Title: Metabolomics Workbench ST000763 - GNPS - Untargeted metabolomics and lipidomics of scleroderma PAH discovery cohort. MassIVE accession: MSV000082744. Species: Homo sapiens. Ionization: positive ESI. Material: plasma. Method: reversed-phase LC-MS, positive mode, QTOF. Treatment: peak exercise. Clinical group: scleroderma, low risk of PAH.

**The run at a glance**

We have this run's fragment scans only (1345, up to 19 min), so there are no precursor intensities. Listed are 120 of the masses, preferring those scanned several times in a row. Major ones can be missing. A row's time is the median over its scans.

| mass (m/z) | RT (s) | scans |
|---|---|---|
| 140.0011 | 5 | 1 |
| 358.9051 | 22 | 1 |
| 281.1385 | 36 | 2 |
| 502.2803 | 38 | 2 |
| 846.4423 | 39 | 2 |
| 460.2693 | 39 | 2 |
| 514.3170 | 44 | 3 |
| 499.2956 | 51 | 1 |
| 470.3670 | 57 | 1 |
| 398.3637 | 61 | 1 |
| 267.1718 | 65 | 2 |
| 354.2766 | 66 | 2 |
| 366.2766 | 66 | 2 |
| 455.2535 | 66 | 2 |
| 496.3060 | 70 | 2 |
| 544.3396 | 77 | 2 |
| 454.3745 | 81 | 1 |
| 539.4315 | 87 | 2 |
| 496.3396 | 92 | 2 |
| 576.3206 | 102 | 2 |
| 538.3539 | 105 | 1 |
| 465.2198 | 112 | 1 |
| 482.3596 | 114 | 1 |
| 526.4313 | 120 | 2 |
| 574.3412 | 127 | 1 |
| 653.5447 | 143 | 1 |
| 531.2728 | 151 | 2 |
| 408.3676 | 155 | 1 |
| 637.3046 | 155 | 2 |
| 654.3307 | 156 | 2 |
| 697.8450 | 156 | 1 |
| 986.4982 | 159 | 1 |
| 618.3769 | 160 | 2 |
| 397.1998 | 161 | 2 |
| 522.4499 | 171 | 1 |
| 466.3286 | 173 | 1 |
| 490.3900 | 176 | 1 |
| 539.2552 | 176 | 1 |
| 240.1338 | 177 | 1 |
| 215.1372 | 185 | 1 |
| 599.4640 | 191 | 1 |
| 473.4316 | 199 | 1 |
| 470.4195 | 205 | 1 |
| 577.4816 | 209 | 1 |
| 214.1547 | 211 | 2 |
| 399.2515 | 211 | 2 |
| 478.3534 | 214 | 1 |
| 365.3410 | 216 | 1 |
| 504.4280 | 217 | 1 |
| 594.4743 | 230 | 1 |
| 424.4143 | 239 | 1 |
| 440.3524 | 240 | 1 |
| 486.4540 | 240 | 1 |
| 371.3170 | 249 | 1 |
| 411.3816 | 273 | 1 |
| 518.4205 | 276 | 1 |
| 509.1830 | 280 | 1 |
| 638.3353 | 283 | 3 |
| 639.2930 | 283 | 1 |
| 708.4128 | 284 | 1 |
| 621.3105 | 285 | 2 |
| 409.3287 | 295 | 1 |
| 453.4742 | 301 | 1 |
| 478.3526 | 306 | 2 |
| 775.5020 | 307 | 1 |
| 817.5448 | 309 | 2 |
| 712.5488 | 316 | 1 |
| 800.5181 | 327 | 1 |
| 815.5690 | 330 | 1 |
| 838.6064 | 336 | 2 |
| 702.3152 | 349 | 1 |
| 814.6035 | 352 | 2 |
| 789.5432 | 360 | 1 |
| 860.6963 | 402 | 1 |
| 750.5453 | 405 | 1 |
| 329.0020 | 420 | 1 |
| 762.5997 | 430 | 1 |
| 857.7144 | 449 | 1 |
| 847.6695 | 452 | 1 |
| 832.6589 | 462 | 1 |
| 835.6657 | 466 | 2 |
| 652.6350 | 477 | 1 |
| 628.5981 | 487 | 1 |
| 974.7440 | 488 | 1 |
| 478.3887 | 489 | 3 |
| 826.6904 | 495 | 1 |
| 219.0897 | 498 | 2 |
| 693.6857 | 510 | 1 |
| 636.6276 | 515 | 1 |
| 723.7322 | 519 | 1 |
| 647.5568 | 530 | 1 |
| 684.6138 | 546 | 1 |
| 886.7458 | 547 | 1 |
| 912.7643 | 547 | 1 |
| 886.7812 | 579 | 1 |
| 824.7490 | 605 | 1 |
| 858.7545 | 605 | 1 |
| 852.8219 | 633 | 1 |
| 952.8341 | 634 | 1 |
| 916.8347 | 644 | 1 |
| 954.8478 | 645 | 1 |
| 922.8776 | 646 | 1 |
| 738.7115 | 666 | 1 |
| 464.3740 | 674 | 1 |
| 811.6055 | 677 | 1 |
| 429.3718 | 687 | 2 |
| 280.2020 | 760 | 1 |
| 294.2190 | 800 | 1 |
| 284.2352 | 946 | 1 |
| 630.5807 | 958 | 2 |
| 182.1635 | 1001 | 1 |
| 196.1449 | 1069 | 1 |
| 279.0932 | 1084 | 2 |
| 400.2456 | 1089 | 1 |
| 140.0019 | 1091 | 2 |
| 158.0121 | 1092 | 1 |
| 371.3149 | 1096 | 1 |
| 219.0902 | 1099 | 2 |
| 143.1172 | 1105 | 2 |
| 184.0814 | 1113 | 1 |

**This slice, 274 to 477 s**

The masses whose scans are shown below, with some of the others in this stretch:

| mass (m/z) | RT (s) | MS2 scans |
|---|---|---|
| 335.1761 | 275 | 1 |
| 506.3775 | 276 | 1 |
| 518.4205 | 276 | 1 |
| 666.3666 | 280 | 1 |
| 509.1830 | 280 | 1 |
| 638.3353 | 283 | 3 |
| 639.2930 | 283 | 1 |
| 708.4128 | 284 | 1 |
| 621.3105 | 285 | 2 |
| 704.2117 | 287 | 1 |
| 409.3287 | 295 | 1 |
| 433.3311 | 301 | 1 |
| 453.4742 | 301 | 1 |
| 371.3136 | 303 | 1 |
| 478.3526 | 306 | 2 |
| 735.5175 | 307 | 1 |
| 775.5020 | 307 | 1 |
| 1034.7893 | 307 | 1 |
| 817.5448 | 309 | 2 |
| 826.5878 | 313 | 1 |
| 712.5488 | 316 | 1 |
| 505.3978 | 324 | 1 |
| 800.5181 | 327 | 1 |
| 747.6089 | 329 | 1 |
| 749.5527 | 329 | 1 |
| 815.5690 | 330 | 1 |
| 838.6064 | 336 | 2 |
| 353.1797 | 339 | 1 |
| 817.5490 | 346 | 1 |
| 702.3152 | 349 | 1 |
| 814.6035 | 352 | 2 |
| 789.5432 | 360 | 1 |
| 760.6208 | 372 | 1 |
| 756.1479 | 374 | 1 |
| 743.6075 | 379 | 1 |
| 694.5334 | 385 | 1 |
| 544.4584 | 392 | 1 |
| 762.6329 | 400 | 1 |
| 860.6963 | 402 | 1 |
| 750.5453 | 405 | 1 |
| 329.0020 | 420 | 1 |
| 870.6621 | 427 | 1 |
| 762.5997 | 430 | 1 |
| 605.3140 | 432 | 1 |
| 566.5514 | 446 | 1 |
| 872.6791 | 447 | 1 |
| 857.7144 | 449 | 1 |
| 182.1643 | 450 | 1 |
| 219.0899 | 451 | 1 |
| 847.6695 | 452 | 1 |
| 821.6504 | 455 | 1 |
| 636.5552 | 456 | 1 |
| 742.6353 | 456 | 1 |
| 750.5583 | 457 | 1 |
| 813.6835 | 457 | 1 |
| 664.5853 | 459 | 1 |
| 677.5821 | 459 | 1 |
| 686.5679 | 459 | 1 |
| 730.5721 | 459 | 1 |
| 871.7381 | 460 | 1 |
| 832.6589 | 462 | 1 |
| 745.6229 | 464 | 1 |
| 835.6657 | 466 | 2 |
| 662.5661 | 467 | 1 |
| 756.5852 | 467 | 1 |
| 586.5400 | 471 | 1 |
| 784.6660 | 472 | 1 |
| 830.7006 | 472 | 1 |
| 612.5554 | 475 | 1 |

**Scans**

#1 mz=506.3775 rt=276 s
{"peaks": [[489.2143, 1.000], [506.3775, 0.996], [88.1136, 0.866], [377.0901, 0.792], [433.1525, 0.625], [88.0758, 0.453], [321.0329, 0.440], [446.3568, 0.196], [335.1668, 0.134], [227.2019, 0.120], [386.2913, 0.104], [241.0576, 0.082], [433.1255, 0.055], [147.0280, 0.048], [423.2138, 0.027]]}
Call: Losses from the precursor: C2H4O2 to 446.3568. Fragments with one fitting formula: 88.0758 C4H10NO+. No confident formula. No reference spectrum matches.

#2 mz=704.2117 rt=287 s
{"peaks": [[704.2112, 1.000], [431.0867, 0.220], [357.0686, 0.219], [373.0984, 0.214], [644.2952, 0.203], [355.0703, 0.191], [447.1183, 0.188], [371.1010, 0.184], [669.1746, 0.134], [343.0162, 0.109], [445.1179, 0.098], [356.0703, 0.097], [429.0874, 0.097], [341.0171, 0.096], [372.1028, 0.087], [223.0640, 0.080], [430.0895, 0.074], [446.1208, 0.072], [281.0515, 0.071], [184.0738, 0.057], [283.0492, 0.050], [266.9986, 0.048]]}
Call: Losses from the precursor: H2O + NH3 to 669.1746. No confident formula. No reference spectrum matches.

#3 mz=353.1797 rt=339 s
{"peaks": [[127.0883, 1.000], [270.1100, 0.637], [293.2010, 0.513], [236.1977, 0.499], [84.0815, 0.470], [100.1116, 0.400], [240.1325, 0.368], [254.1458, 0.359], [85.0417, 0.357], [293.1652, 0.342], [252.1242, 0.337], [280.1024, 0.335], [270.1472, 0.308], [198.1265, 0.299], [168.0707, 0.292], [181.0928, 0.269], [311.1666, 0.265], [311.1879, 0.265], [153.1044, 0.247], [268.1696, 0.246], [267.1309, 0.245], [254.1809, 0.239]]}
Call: Fragments with one fitting formula: 100.1116 C6H14N+, 84.0815 C5H10N+. No confident formula. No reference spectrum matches.

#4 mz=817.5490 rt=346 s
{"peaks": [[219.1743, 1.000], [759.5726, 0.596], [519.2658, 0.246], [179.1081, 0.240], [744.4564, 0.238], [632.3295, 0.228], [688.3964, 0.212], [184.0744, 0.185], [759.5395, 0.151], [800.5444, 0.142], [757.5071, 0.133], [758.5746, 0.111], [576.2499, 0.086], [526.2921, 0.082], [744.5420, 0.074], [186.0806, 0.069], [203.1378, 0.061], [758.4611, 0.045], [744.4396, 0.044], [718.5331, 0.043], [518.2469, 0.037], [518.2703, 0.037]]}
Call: The ion is C48H73N4O7+. Estimated probability 0.94. Likely class: Benzene and substituted derivatives.
Fragment ions:
759.5395 C46H71N4O5+ loss of C2H2O2
744.4564 C44H62N3O7+ loss of C4H11N
688.3964 C40H54N3O7+
632.3295 C36H46N3O7+
219.1743 C15H23O+
203.1378 C9H19N2O3+
179.1081 C11H15O2+
Candidates for C48H69N3O7 [M+NH4]+, with the chance of each:
8% CC(C)(C)c1cc(Cn2c(=O)n(Cc3cc(C(C)(C)C)c(O)c(C(C)(C)C)c3)c(=O)n(Cc3cc(C(C)(C)C)c(O)c(C(C)(C)CO)c3)c2=O)cc(C(C)(C)C)c1O (in silico)
6% CC(C)(C)c1cc(Cn2c(=O)n(Cc3cc(C(C)(C)C)c(O)c(C(C)(C)C)c3)c(=O)n(Cc3cc(C(C)(C)C)c(O)c(C(C)(C)C)c3O)c2=O)cc(C(C)(C)C)c1O (in silico)
86% other

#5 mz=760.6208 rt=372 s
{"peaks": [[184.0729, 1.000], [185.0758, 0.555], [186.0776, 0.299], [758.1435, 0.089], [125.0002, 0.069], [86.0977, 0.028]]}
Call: Lipid: PC O-35:1 (C43H86NO7P, [M+H]+).
Fragment ions:
184.0729 C5H15NO4P+
125.0002 C2H6O4P+

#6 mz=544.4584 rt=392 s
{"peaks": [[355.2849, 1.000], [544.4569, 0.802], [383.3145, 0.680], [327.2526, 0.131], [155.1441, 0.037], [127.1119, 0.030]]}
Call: Likely formula C31H58O6 ([M+NH4]+, ion C31H62NO6+). Estimated probability 0.99. Likely class: Glycerolipids.
Fragment ions:
544.4569 C31H62NO6+ (precursor)
383.3145 C23H43O4+
355.2849 C21H39O4+
327.2526 C19H35O4+

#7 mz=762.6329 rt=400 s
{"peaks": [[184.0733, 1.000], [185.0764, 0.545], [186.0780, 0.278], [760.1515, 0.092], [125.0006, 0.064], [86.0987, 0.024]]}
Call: [M+H]+ of PC O-35:0, C43H88NO7P (rule-based lipid annotation).
Fragment ions:
184.0733 C5H15NO4P+
125.0006 C2H6O4P+

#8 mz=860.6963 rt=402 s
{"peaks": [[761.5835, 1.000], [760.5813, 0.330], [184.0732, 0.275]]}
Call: Tentatively the lipid PC 40:2 (C48H92NO8P, [M+NH4]+). The selected precursor is its M+1 isotope peak. Estimated probability 0.56.

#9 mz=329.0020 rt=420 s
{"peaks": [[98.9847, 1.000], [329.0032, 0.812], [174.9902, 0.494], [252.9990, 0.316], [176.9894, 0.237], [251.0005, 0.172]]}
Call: No confident formula. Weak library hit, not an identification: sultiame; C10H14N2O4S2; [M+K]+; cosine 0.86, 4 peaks.

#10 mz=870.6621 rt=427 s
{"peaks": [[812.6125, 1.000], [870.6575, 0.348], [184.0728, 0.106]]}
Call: Ion formula probably C49H93NO9P+. This ion alone may not settle the call. Estimated probability 0.53.
Fragment ions:
870.6575 C49H93NO9P+ (precursor)
812.6125 C46H87NO8P+ loss of C3H6O
184.0728 C5H15NO4P+

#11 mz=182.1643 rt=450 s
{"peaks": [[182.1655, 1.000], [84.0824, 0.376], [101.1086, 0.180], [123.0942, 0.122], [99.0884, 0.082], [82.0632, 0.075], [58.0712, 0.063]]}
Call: Ion formula probably C10H20N3+. This spectrum alone may not be enough to confirm it.

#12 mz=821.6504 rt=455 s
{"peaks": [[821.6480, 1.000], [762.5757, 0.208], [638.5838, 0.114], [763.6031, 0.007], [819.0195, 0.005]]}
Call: Likely formula C46H91N2O6P ([M+Na]+, ion C46H91N2NaO6P+). Estimated probability 0.98. Likely class: Sphingolipids.
Fragment ions:
821.6480 C46H91N2NaO6P+ (precursor)
762.5757 C43H82NNaO6P+ loss of C3H9N

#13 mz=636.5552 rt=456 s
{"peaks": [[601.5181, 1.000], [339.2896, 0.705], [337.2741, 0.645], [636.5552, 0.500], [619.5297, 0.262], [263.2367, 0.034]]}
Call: DG 18:1_18:2, C39H70O5, [M+NH4]+; diacylglycerol by its class-specific fragments.
Fragment ions:
636.5552 C39H74NO5+ (precursor)
619.5297 C39H71O5+ loss of NH3
601.5181 C39H69O4+ loss of H2O + NH3
339.2896 C21H39O3+
337.2741 C21H37O3+

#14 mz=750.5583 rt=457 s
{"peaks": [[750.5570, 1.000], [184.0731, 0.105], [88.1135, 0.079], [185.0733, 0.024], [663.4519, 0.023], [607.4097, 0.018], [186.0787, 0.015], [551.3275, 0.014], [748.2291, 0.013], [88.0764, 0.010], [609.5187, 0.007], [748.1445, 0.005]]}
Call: Fragments with one fitting formula: 88.1135 C5H14N+, 88.0764 C4H10NO+. No confident formula. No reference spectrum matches.

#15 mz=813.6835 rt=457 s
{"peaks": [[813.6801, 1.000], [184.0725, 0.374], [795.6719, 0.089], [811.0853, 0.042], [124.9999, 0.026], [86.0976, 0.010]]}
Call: [M+H]+ of SM 42:2;O2, C47H93N2O6P (rule-based lipid annotation).
Fragment ions:
813.6801 C47H94N2O6P+ (precursor)
795.6719 C47H92N2O5P+ loss of H2O
184.0725 C5H15NO4P+
124.9999 C2H6O4P+

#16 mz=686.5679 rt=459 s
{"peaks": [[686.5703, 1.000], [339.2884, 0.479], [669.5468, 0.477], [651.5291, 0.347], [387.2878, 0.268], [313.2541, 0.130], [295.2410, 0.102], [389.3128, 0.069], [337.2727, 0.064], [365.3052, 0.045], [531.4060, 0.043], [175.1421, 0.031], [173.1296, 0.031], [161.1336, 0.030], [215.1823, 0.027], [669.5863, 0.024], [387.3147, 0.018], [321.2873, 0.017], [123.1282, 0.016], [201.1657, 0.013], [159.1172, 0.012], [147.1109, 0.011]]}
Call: The fragments point to diacylglycerol: DG 18:1_22:5, C43H72O5, [M+NH4]+.
Fragment ions:
686.5703 C43H76NO5+ (precursor)
669.5468 C43H73O5+ loss of NH3
531.4060 C33H55O5+
387.2878 C25H39O3+
365.3052 C23H41O3+
339.2884 C21H39O3+
337.2727 C21H37O3+
313.2541 C22H33O+
295.2410 C22H31+
161.1336 C12H17+

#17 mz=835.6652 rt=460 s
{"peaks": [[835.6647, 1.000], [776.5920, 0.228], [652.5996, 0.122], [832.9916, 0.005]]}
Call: Lipid SM 42:2;O2 (C47H93N2O6P, [M+Na]+); chains and positions are not fixed. Estimated probability 0.95.
Fragment ions:
835.6647 C47H93N2NaO6P+ (precursor)
776.5920 C44H84NNaO6P+ loss of C3H9N

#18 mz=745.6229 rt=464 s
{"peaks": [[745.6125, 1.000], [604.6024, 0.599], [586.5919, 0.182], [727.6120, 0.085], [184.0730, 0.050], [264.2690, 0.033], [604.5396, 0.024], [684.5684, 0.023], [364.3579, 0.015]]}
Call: The ion is C42H86N2O6P+. Estimated probability 1.00. Likely class: Organic phosphoric acids and derivatives.
Fragment ions:
727.6120 C42H84N2O5P+ loss of H2O
604.6024 C40H78NO2+
586.5919 C40H76NO+
264.2690 C18H34N+
184.0730 C5H15NO4P+

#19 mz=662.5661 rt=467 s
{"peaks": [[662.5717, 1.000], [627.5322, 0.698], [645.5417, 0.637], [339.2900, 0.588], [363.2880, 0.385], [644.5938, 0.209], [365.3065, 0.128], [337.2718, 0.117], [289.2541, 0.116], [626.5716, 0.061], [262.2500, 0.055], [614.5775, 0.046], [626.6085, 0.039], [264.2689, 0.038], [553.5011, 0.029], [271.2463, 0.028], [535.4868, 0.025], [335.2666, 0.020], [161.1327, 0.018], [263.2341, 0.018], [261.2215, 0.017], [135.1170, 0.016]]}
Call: Likely formula C41H72O5 ([M+NH4]+, ion C41H76NO5+). Estimated probability 0.98. Likely class: Glycerolipids.
Fragment ions:
662.5717 C41H76NO5+ (precursor)
645.5417 C41H73O5+ loss of NH3
627.5322 C41H71O4+ loss of H2O + NH3
553.5011 C38H65O2+
365.3065 C23H41O3+
363.2880 C23H39O3+
339.2900 C21H39O3+
337.2718 C21H37O3+
289.2541 C20H33O+
264.2689 C18H34N+

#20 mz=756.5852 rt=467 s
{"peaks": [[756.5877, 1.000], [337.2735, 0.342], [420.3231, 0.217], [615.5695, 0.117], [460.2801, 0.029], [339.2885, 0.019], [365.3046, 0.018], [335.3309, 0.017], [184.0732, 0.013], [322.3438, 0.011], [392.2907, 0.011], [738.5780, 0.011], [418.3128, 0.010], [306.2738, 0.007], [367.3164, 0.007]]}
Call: Likely formula C43H82NO7P ([M+H]+, ion C43H83NO7P+). Estimated probability 0.99. Likely class: Glycerophospholipids.
Fragment ions:
756.5877 C43H83NO7P+ (precursor)
615.5695 C41H75O3+
460.2801 C23H43NO6P+
420.3231 C22H47NO4P+
365.3046 C23H41O3+
339.2885 C21H39O3+
337.2735 C21H37O3+
335.3309 C23H43O+

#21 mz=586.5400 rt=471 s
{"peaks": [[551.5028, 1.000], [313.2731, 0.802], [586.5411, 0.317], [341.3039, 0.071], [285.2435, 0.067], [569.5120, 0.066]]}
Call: [M+NH4]+ of DG 16:0_16:0, C35H68O5 (rule-based lipid annotation).
Fragment ions:
586.5411 C35H72NO5+ (precursor)
569.5120 C35H69O5+ loss of NH3
551.5028 C35H67O4+ loss of H2O + NH3
341.3039 C21H41O3+
313.2731 C19H37O3+
285.2435 C17H33O3+

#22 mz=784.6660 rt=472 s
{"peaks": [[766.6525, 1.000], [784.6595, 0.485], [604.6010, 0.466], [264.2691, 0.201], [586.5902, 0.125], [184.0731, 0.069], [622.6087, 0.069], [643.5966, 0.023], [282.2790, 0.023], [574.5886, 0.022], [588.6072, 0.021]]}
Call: The ion is C46H90NO8+. Estimated probability 1.00. Likely class: Sphingolipids.
Fragment ions:
784.6595 C46H90NO8+ (precursor)
766.6525 C46H88NO7+ loss of H2O
604.6010 C40H78NO2+
586.5902 C40H76NO+
264.2691 C18H34N+

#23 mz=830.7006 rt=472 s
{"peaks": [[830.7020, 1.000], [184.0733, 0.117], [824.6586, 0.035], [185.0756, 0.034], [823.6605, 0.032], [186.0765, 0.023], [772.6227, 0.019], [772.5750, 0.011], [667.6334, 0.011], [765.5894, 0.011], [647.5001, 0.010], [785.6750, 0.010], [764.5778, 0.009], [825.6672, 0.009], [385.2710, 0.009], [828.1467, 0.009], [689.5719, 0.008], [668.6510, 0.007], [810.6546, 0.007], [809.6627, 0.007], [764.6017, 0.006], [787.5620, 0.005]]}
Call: [M+H]+ of PC O-40:1, C48H96NO7P (rule-based lipid annotation).
Fragment ions:
830.7020 C48H97NO7P+ (precursor)
785.6750 C47H94O6P+ loss of CH3NO
772.6227 C44H87NO7P+ loss of C4H10
647.5001 C36H72O7P+
385.2710 C18H42O6P+
184.0733 C5H15NO4P+

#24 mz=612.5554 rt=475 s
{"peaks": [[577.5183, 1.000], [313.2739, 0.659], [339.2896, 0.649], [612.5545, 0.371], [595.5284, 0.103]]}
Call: Lipid: DG 16:0_18:1 (C37H70O5, [M+NH4]+).
Fragment ions:
612.5545 C37H74NO5+ (precursor)
595.5284 C37H71O5+ loss of NH3
577.5183 C37H69O4+ loss of H2O + NH3
339.2896 C21H39O3+
313.2739 C19H37O3+

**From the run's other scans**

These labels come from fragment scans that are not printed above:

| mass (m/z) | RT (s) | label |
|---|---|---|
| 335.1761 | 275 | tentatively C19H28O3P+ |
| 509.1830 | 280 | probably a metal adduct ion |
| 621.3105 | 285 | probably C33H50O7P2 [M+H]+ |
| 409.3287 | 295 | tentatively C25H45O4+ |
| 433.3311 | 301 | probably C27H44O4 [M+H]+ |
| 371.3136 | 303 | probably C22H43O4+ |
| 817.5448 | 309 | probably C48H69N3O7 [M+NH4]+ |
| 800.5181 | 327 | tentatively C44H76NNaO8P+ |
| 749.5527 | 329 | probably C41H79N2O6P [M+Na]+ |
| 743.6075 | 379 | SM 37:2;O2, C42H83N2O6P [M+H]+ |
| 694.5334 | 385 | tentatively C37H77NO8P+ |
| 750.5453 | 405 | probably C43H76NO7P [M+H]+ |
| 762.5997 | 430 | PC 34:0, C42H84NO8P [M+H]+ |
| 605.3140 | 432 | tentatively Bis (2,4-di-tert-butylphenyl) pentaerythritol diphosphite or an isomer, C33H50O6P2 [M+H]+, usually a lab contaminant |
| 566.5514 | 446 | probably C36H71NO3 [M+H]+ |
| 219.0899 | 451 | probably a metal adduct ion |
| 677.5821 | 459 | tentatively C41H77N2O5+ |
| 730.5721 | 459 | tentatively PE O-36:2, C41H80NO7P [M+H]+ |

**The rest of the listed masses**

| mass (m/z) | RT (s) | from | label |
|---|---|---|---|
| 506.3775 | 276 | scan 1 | unknown |
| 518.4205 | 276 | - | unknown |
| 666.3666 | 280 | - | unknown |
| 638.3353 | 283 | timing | probably [M+NH4]+ of the molecule that gives 621.3105 (C33H50O7P2) |
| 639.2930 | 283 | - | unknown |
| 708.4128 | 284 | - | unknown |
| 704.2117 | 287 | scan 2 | unknown |
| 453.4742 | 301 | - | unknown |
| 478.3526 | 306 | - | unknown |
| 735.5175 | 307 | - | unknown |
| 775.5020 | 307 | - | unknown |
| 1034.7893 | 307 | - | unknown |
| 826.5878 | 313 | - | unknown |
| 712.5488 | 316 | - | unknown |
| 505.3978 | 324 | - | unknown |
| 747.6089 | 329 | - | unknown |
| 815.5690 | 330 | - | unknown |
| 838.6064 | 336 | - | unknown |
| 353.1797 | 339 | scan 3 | unknown |
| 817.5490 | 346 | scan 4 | C48H73N4O7+ |
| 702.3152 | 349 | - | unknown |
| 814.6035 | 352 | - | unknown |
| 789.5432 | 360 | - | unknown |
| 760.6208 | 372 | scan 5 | PC O-35:1, C43H86NO7P [M+H]+ |
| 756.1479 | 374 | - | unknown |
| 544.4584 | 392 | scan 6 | probably C31H58O6 [M+NH4]+ |
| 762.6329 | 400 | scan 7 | PC O-35:0, C43H88NO7P [M+H]+ |
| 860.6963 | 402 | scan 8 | perhaps an isotope peak of C48H96N2O8P+ |
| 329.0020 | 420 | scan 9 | unknown |
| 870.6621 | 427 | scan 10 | tentatively C49H93NO9P+ |
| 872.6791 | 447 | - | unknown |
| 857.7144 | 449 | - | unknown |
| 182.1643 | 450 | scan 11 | tentatively C10H20N3+ |
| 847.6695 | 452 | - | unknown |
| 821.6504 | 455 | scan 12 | probably C46H91N2O6P [M+Na]+ |
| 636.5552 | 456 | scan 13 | DG 18:1_18:2, C39H70O5 [M+NH4]+ |
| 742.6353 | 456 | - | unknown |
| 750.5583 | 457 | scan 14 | unknown |
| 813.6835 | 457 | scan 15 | SM 42:2;O2, C47H93N2O6P [M+H]+ |
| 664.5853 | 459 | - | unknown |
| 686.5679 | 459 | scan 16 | DG 18:1_22:5, C43H72O5 [M+NH4]+ |
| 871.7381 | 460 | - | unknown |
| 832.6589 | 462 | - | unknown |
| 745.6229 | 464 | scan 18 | C42H86N2O6P+ |
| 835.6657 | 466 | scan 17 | SM 42:2;O2, C47H93N2O6P [M+Na]+ |
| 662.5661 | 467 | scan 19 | probably C41H72O5 [M+NH4]+ |
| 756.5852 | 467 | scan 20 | probably C43H82NO7P [M+H]+ |
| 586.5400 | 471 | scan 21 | DG 16:0_16:0, C35H68O5 [M+NH4]+ |
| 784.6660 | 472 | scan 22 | C46H90NO8+ |
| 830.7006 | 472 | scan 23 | PC O-40:1, C48H96NO7P [M+H]+ |
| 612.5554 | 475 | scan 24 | DG 16:0_18:1, C37H70O5 [M+NH4]+ |

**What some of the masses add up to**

- At 285 s, 2 masses probably come from one molecule, C33H50O7P2: 621.3105 [M+H]+ and 638.3353 [M+NH4]+.